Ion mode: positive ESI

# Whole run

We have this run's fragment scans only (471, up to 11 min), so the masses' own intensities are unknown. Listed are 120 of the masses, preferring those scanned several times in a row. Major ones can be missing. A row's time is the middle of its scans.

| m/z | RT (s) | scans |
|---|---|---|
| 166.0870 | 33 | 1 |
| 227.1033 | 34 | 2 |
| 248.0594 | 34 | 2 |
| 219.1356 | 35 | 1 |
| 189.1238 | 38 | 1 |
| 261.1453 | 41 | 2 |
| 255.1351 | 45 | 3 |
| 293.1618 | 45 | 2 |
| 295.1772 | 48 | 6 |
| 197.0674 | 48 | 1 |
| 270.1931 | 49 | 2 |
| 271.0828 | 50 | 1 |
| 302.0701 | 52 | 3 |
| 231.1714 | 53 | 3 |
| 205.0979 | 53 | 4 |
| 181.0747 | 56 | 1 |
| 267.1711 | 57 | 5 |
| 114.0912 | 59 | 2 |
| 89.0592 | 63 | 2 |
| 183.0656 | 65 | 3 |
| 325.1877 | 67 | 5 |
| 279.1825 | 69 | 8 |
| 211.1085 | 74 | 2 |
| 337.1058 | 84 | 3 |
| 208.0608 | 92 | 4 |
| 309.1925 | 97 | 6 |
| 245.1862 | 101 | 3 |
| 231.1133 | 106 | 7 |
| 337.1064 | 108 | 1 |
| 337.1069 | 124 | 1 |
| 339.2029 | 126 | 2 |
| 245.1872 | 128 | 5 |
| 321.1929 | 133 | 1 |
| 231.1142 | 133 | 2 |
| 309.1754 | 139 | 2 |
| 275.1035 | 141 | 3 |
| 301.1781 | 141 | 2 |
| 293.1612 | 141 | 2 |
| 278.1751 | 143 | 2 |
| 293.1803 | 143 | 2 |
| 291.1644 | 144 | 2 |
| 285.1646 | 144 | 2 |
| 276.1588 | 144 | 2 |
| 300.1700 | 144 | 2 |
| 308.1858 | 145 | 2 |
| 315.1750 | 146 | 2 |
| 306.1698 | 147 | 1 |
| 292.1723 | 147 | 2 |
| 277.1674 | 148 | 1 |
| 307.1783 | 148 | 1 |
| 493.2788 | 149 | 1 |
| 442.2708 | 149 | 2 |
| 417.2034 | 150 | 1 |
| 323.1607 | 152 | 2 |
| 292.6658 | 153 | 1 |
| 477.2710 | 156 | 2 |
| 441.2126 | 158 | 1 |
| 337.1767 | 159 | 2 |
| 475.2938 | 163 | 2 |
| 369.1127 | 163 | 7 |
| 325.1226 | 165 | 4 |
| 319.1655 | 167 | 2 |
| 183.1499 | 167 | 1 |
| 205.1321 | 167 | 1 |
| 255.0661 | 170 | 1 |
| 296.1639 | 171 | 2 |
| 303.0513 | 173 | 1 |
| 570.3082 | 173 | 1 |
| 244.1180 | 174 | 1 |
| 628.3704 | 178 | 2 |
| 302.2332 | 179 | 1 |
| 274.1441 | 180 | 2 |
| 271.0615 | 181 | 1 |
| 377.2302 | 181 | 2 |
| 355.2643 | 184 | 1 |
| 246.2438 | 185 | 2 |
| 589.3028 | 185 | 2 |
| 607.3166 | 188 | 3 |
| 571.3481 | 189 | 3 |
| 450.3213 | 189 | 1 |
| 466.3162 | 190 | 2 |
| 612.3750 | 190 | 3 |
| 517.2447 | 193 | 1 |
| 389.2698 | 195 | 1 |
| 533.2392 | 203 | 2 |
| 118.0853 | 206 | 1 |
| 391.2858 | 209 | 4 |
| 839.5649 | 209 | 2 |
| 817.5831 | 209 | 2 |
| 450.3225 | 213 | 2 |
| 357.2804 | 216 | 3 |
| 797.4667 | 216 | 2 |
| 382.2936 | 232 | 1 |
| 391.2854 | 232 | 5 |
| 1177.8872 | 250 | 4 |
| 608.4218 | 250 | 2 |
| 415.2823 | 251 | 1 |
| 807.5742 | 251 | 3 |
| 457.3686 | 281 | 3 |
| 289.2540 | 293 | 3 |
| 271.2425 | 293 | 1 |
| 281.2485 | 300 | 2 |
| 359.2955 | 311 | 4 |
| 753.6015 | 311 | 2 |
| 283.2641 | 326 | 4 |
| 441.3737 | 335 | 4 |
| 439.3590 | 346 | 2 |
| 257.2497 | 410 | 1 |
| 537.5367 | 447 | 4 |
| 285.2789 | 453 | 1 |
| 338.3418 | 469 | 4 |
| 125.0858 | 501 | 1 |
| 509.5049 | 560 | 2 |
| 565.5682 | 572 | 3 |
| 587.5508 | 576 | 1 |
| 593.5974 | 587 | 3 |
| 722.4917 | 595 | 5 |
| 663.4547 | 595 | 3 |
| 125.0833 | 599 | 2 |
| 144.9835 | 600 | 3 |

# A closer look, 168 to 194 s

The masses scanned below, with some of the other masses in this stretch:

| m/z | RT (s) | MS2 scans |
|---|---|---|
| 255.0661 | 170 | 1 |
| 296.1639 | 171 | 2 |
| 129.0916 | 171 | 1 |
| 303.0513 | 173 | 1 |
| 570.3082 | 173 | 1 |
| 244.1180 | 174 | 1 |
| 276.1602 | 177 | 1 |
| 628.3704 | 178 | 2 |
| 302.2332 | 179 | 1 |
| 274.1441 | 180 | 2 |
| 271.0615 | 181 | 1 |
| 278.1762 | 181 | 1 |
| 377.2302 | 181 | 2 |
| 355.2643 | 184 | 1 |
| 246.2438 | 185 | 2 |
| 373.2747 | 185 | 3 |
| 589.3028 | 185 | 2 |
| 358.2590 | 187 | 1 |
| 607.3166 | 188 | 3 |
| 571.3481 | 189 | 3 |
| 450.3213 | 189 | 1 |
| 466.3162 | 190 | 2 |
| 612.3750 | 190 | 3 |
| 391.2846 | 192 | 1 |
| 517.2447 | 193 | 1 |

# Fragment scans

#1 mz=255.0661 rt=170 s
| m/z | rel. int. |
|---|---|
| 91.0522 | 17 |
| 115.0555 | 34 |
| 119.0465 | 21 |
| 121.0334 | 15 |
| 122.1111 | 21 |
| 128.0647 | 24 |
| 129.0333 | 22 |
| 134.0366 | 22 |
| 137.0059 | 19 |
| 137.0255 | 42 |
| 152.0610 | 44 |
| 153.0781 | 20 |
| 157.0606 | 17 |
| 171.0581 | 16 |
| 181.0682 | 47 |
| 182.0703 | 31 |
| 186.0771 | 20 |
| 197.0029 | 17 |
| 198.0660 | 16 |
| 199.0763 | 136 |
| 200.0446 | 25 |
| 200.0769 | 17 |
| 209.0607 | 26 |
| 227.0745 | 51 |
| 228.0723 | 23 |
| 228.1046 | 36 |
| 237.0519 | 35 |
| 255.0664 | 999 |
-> [M+H]+ of C15H10O4; a weak lead is Daidzein, O=c1c(-c2ccc(O)cc2)coc2cc(O)ccc12 or something close to it.

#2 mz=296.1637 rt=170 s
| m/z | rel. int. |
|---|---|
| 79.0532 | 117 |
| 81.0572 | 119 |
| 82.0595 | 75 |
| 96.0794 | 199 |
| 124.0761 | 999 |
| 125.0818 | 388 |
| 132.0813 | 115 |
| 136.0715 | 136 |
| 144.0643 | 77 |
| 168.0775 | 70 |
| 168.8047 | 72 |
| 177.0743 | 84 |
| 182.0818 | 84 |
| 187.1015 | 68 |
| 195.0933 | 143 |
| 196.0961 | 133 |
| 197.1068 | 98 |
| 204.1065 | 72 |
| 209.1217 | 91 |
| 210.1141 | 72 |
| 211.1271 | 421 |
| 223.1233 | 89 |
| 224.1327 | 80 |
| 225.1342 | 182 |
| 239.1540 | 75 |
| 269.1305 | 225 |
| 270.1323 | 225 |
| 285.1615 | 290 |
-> Ion formula probably C19H22NO2+. Some main peaks are unassigned, so the spectrum may be mixed.

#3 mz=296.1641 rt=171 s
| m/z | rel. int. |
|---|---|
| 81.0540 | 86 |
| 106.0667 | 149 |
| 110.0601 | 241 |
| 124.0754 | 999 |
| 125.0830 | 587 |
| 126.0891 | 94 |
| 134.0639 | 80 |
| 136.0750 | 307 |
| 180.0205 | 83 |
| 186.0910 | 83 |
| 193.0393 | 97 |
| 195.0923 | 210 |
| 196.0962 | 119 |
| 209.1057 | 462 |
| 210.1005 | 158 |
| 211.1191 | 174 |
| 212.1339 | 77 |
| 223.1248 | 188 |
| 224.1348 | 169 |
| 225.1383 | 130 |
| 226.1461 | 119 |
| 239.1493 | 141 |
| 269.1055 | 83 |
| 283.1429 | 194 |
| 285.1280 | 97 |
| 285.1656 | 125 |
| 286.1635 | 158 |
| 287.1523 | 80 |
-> Ion formula probably C19H22NO2+. Some main peaks are unassigned, so the spectrum may be mixed.

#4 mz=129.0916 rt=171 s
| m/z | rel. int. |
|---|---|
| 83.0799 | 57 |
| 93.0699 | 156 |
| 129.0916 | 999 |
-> Ion C7H13O2+, likely [M+H]+ of C7H12O2; structure open. This scan alone may not settle the call.
Peaks: 93.0699 C7H9+ (2 H2O lost) | 129.0916 C7H13O2+ precursor

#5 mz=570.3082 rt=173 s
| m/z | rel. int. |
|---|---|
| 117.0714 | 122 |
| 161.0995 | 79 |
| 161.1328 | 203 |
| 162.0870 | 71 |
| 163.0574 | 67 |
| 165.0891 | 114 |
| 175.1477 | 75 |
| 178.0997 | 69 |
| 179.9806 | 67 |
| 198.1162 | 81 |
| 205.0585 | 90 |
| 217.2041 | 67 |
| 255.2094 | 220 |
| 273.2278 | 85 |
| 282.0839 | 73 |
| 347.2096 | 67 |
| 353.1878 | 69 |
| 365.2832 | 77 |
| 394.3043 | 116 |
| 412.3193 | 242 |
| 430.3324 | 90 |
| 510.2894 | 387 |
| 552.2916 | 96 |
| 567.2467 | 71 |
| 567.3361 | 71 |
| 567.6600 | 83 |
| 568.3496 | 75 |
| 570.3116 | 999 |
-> Ion formula probably C29H48NO8S+. This scan alone may not settle the call.
Peaks: 161.0995 C8H17OS+ | 161.1328 C12H17+ | 163.0574 C10H11S+ | 175.1477 C13H19+ | 178.0997 C11H14O2+• | 255.2094 C19H27+ | 347.2096 C20H29NO4+• | 365.2832 C26H37O+ | 412.3193 C27H42NO2+ | 510.2894 C27H44NO6S+ (C2H4O2 lost) | 570.3116 C29H48NO8S+ precursor

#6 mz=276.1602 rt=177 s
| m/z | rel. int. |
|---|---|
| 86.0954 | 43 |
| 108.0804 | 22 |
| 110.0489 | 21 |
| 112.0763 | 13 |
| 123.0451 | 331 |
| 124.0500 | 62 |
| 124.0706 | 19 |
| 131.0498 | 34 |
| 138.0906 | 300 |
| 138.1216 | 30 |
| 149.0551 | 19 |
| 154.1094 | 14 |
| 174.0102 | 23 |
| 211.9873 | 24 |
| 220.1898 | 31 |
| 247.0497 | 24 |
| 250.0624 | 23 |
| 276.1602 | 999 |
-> Composition C16H22NO3+; not identified further. This scan alone may not settle the call.

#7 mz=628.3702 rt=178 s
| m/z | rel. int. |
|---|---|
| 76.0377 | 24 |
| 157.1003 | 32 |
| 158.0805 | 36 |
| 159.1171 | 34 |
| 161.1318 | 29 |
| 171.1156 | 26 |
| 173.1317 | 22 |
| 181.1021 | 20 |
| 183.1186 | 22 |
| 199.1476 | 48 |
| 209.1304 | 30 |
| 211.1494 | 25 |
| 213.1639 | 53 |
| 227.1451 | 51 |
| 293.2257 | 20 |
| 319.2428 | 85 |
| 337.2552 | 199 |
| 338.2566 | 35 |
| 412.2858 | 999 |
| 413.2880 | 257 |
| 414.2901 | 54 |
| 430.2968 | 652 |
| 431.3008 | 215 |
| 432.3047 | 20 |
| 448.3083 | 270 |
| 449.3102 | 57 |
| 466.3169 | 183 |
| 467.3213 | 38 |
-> Ion C32H54NO11+, likely [M+H]+ of C32H53NO11; structure open.

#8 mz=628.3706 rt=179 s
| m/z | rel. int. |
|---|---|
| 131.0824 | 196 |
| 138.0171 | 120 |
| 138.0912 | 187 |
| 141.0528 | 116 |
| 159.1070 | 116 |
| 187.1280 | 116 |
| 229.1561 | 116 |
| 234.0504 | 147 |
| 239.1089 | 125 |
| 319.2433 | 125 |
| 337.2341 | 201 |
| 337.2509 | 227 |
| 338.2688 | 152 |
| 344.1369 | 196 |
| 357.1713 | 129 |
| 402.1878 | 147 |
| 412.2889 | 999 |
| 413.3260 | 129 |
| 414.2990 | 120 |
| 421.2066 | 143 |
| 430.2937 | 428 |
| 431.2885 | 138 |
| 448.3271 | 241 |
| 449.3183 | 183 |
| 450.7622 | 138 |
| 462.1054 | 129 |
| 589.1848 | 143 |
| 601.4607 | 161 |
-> Ion formula probably C32H54NO11+.
Peaks: 234.0504 C12H10O5+• | 319.2433 C24H31+ | 337.2509 C24H33O+ | 338.2688 C20H36NO3+ | 402.1878 C19H30O9+• | 412.2889 C19H42NO8+ | 413.3260 C24H45O5+ | 414.2990 C26H40NO3+ | 421.2066 C19H33O10+ | 430.2937 C26H40NO4+ | 448.3271 C23H46NO7+

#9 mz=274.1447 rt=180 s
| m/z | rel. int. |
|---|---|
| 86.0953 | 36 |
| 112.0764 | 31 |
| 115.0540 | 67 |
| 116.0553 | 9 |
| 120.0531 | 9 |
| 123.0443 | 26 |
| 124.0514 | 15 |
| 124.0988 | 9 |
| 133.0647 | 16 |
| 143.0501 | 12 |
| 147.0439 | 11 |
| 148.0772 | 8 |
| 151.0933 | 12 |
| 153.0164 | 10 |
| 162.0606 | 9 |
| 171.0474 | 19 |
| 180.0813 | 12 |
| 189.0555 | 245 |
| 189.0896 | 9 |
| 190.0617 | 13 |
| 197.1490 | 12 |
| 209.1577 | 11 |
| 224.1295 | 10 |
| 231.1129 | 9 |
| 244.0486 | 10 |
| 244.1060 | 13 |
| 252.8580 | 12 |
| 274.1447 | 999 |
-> [M+H]+ of C16H19NO3; best candidate, uncertain: O=C(C=CC=Cc1ccc(O)c(O)c1)N1CCCCC1.
Chance of each structure for C16H19NO3 [M+H]+: O=C(C=CC=Cc1ccc(O)c(O)c1)N1CCCCC1, p=0.62 | not listed, p=0.38
Peaks: 86.0953 C5H12N+ | 112.0764 C6H10NO+ | 115.0540 C9H7+ | 123.0443 C7H7O2+ | 133.0647 C9H9O+ | 147.0439 C9H7O2+ | 180.0813 C13H10N+ | 189.0555 C11H9O3+ (C5H11N lost) | 224.1295 C12H18NO3+ (C4H2 lost) | 274.1447 C16H20NO3+ precursor

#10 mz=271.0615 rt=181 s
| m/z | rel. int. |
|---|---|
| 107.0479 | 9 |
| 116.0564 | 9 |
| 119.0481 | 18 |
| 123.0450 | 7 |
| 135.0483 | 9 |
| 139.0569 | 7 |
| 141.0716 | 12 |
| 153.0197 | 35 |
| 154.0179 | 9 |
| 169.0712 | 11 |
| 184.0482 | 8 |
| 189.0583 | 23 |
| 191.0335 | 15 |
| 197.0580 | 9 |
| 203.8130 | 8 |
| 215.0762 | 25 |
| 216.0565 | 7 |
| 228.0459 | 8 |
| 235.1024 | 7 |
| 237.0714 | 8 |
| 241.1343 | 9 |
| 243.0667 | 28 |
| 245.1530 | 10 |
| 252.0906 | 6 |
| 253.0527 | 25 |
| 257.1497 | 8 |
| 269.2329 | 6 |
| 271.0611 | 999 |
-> Ion formula probably C15H11O5+.

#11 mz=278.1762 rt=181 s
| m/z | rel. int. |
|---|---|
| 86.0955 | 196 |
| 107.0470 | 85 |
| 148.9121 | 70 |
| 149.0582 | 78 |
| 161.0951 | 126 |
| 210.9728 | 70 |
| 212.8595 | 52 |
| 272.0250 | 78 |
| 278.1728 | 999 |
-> Composition C16H24NO3+; not identified further. This scan alone may not settle the call.

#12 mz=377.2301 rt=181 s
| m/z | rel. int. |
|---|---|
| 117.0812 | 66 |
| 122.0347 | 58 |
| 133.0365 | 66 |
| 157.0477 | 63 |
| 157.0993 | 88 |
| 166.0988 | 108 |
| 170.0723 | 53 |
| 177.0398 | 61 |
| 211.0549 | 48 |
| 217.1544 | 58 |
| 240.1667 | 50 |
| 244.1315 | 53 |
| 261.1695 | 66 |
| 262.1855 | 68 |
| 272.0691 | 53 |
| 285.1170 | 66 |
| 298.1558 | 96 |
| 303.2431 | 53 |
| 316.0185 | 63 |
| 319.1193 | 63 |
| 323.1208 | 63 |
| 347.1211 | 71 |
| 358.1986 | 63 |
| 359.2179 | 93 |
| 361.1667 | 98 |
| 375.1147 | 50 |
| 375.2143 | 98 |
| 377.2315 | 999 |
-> Ion formula probably C20H34NaO5+.

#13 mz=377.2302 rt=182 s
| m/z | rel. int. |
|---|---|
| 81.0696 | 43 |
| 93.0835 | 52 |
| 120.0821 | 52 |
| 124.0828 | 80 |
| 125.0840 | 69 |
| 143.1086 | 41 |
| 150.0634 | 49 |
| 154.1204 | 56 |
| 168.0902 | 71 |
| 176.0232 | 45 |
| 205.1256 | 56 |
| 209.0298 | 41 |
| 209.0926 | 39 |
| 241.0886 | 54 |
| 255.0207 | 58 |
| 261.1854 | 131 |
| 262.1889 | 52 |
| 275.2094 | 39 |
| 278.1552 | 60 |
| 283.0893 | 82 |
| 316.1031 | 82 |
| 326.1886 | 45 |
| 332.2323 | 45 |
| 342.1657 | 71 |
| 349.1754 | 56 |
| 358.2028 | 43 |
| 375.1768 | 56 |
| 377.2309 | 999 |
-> Small ions: 81.0696 C6H9+. No confident formula. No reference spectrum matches.

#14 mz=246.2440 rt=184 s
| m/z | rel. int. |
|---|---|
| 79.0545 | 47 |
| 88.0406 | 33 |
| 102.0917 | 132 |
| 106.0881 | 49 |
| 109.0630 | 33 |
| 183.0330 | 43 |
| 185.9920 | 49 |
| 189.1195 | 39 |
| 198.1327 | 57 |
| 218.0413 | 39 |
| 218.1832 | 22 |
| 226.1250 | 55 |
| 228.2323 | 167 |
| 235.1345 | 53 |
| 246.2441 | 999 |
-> Ion formula probably C14H32NO2+.

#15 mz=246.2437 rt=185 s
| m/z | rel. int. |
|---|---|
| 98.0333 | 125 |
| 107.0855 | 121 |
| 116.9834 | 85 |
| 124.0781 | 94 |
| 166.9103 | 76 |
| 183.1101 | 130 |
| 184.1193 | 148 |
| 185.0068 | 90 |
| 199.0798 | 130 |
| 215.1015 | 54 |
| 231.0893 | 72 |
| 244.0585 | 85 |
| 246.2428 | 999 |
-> Composition C14H32NO2+; not identified further. This scan alone may not settle the call.

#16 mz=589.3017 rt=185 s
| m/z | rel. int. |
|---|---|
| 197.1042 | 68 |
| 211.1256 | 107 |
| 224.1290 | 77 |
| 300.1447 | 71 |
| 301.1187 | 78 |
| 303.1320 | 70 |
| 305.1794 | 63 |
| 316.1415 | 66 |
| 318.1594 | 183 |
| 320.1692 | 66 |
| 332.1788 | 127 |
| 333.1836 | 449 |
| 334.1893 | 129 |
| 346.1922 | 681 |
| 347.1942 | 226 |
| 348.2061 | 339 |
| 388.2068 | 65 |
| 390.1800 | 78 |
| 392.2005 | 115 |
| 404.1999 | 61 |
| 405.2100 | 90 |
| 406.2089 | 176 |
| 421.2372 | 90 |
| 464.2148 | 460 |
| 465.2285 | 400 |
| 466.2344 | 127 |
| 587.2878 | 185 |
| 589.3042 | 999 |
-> Ion C33H41N4O6+, likely [M+H]+ of C33H40N4O6; structure open. Likely class: Tetrapyrroles and derivatives.
Chance of each structure for C33H40N4O6 [M+H]+: CC=C1C(=Cc2[nH]c(C=C3N=C(CC4NC(=O)C(CC)=C4C)C(C)=C3CCC(=O)O)c(CCC(=O)O)c2C)NC(=O)C1C (in silico), p=0.11 | not listed, p=0.89
Peaks: 224.1290 C12H18NO3+ | 300.1447 C14H22NO6+ | 301.1187 C16H17N2O4+ | 303.1320 C16H19N2O4+ | 318.1594 C20H20N3O+ | 332.1788 C23H24O2+• | 333.1836 C23H25O2+ | 346.1922 C22H24N3O+ | 348.2061 C22H26N3O+ | 390.1800 C23H24N3O3+ | 392.2005 C28H26NO+ | 405.2100 C20H29N4O5+ | 406.2089 C21H30N2O6+• | 464.2148 C26H30N3O5+ | 465.2285 C28H33O6+ | 589.3042 C33H41N4O6+ precursor

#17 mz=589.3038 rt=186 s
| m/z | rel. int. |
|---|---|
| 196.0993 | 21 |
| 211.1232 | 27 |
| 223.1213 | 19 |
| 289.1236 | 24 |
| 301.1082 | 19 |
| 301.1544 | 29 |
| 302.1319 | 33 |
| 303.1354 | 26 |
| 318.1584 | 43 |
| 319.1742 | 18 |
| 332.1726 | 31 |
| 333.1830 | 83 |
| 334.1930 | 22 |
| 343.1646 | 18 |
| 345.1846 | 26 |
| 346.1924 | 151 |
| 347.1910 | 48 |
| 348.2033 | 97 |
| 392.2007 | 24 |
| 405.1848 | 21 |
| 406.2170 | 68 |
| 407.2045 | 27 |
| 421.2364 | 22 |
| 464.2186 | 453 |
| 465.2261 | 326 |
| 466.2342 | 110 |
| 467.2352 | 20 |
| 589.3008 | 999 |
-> Ion C33H41N4O6+, likely [M+H]+ of C33H40N4O6; structure open. Likely class: Tetrapyrroles and derivatives.
Chance of each structure for C33H40N4O6 [M+H]+: CC=C1C(=CC2=NC(=Cc3[nH]c(CC4NC(=O)C(CC)=C4C)c(C)c3CCC(=O)O)C(CCC(=O)O)=C2C)NC(=O)C1C (in silico), p=0.13 | not listed, p=0.87
Peaks: 211.1232 C14H15N2+ | 223.1213 C15H15N2+ | 289.1236 C20H17O2+ | 301.1544 C17H21N2O3+ | 303.1354 C16H19N2O4+ | 318.1584 C20H20N3O+ | 345.1846 C24H25O2+ | 347.1910 C14H27N4O6+ | 348.2033 C19H28N2O4+• | 392.2007 C28H26NO+ | 406.2170 C29H28NO+ | 465.2261 C28H33O6+ | 589.3008 C33H41N4O6+ precursor

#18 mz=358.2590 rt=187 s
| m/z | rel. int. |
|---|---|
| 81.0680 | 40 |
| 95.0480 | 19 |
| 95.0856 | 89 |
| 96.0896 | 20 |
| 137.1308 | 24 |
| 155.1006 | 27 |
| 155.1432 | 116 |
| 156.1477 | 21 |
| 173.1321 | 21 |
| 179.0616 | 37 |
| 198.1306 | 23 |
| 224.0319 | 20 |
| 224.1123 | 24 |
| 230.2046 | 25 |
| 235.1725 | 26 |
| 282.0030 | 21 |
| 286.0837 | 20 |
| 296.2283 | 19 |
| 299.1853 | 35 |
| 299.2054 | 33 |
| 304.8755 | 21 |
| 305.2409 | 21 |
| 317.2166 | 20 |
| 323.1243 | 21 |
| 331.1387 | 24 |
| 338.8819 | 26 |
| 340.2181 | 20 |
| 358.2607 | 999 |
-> Ion formula probably C19H36NO5+.

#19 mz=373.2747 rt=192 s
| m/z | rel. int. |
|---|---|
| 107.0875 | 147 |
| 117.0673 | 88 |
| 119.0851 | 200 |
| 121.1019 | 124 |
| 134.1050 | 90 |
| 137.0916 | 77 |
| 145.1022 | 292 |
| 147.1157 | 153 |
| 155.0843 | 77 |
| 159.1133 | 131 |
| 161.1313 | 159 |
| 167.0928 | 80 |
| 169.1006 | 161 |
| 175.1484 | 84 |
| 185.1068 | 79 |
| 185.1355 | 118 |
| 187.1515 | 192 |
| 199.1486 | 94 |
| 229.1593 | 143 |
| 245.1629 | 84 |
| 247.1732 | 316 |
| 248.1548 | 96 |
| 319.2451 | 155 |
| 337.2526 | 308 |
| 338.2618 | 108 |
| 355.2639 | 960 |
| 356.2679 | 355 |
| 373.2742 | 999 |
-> Composition C24H37O3+; not identified further.
Peaks: 119.0851 C9H11+ | 121.1019 C9H13+ | 147.1157 C11H15+ | 155.0843 C12H11+ | 161.1313 C12H17+ | 169.1006 C13H13+ | 175.1484 C13H19+ | 199.1486 C15H19+ | 229.1593 C16H21O+ | 337.2526 C24H33O+ (2 H2O lost) | 338.2618 C24H34O+• | 355.2639 C24H35O2+ (H2O lost) | 373.2742 C24H37O3+ precursor

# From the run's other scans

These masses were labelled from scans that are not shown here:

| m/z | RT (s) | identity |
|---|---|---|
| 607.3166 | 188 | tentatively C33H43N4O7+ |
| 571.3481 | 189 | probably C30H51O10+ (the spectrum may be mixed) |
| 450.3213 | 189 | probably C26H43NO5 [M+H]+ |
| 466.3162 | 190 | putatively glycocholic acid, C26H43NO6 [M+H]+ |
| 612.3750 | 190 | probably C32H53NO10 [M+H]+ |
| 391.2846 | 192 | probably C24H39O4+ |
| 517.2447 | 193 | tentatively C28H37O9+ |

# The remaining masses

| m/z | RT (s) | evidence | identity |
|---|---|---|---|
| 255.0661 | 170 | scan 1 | tentatively Daidzein or an isomer, C15H10O4 [M+H]+ |
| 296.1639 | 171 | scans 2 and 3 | tentatively C19H22NO2+ (the spectrum may be mixed) |
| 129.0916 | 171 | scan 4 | probably C7H12O2 [M+H]+ |
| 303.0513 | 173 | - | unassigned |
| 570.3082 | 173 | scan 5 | tentatively C29H48NO8S+ |
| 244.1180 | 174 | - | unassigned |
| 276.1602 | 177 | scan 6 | probably C16H22NO3+ |
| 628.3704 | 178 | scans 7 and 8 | probably C32H53NO11 [M+H]+ |
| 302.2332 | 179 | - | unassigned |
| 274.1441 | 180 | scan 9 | tentatively O=C(C=CC=Cc1ccc(O)c(O)c1)N1CCCCC1, C16H19NO3 [M+H]+ |
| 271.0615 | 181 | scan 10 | tentatively C15H11O5+ |
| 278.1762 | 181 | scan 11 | probably C16H24NO3+ |
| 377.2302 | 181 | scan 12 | tentatively C20H34NaO5+ |
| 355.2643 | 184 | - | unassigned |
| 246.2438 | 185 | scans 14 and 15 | tentatively C14H32NO2+ |
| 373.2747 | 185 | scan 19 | C24H37O3+ |
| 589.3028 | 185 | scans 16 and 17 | probably C33H40N4O6 [M+H]+ |
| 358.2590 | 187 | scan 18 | tentatively C19H36NO5+ |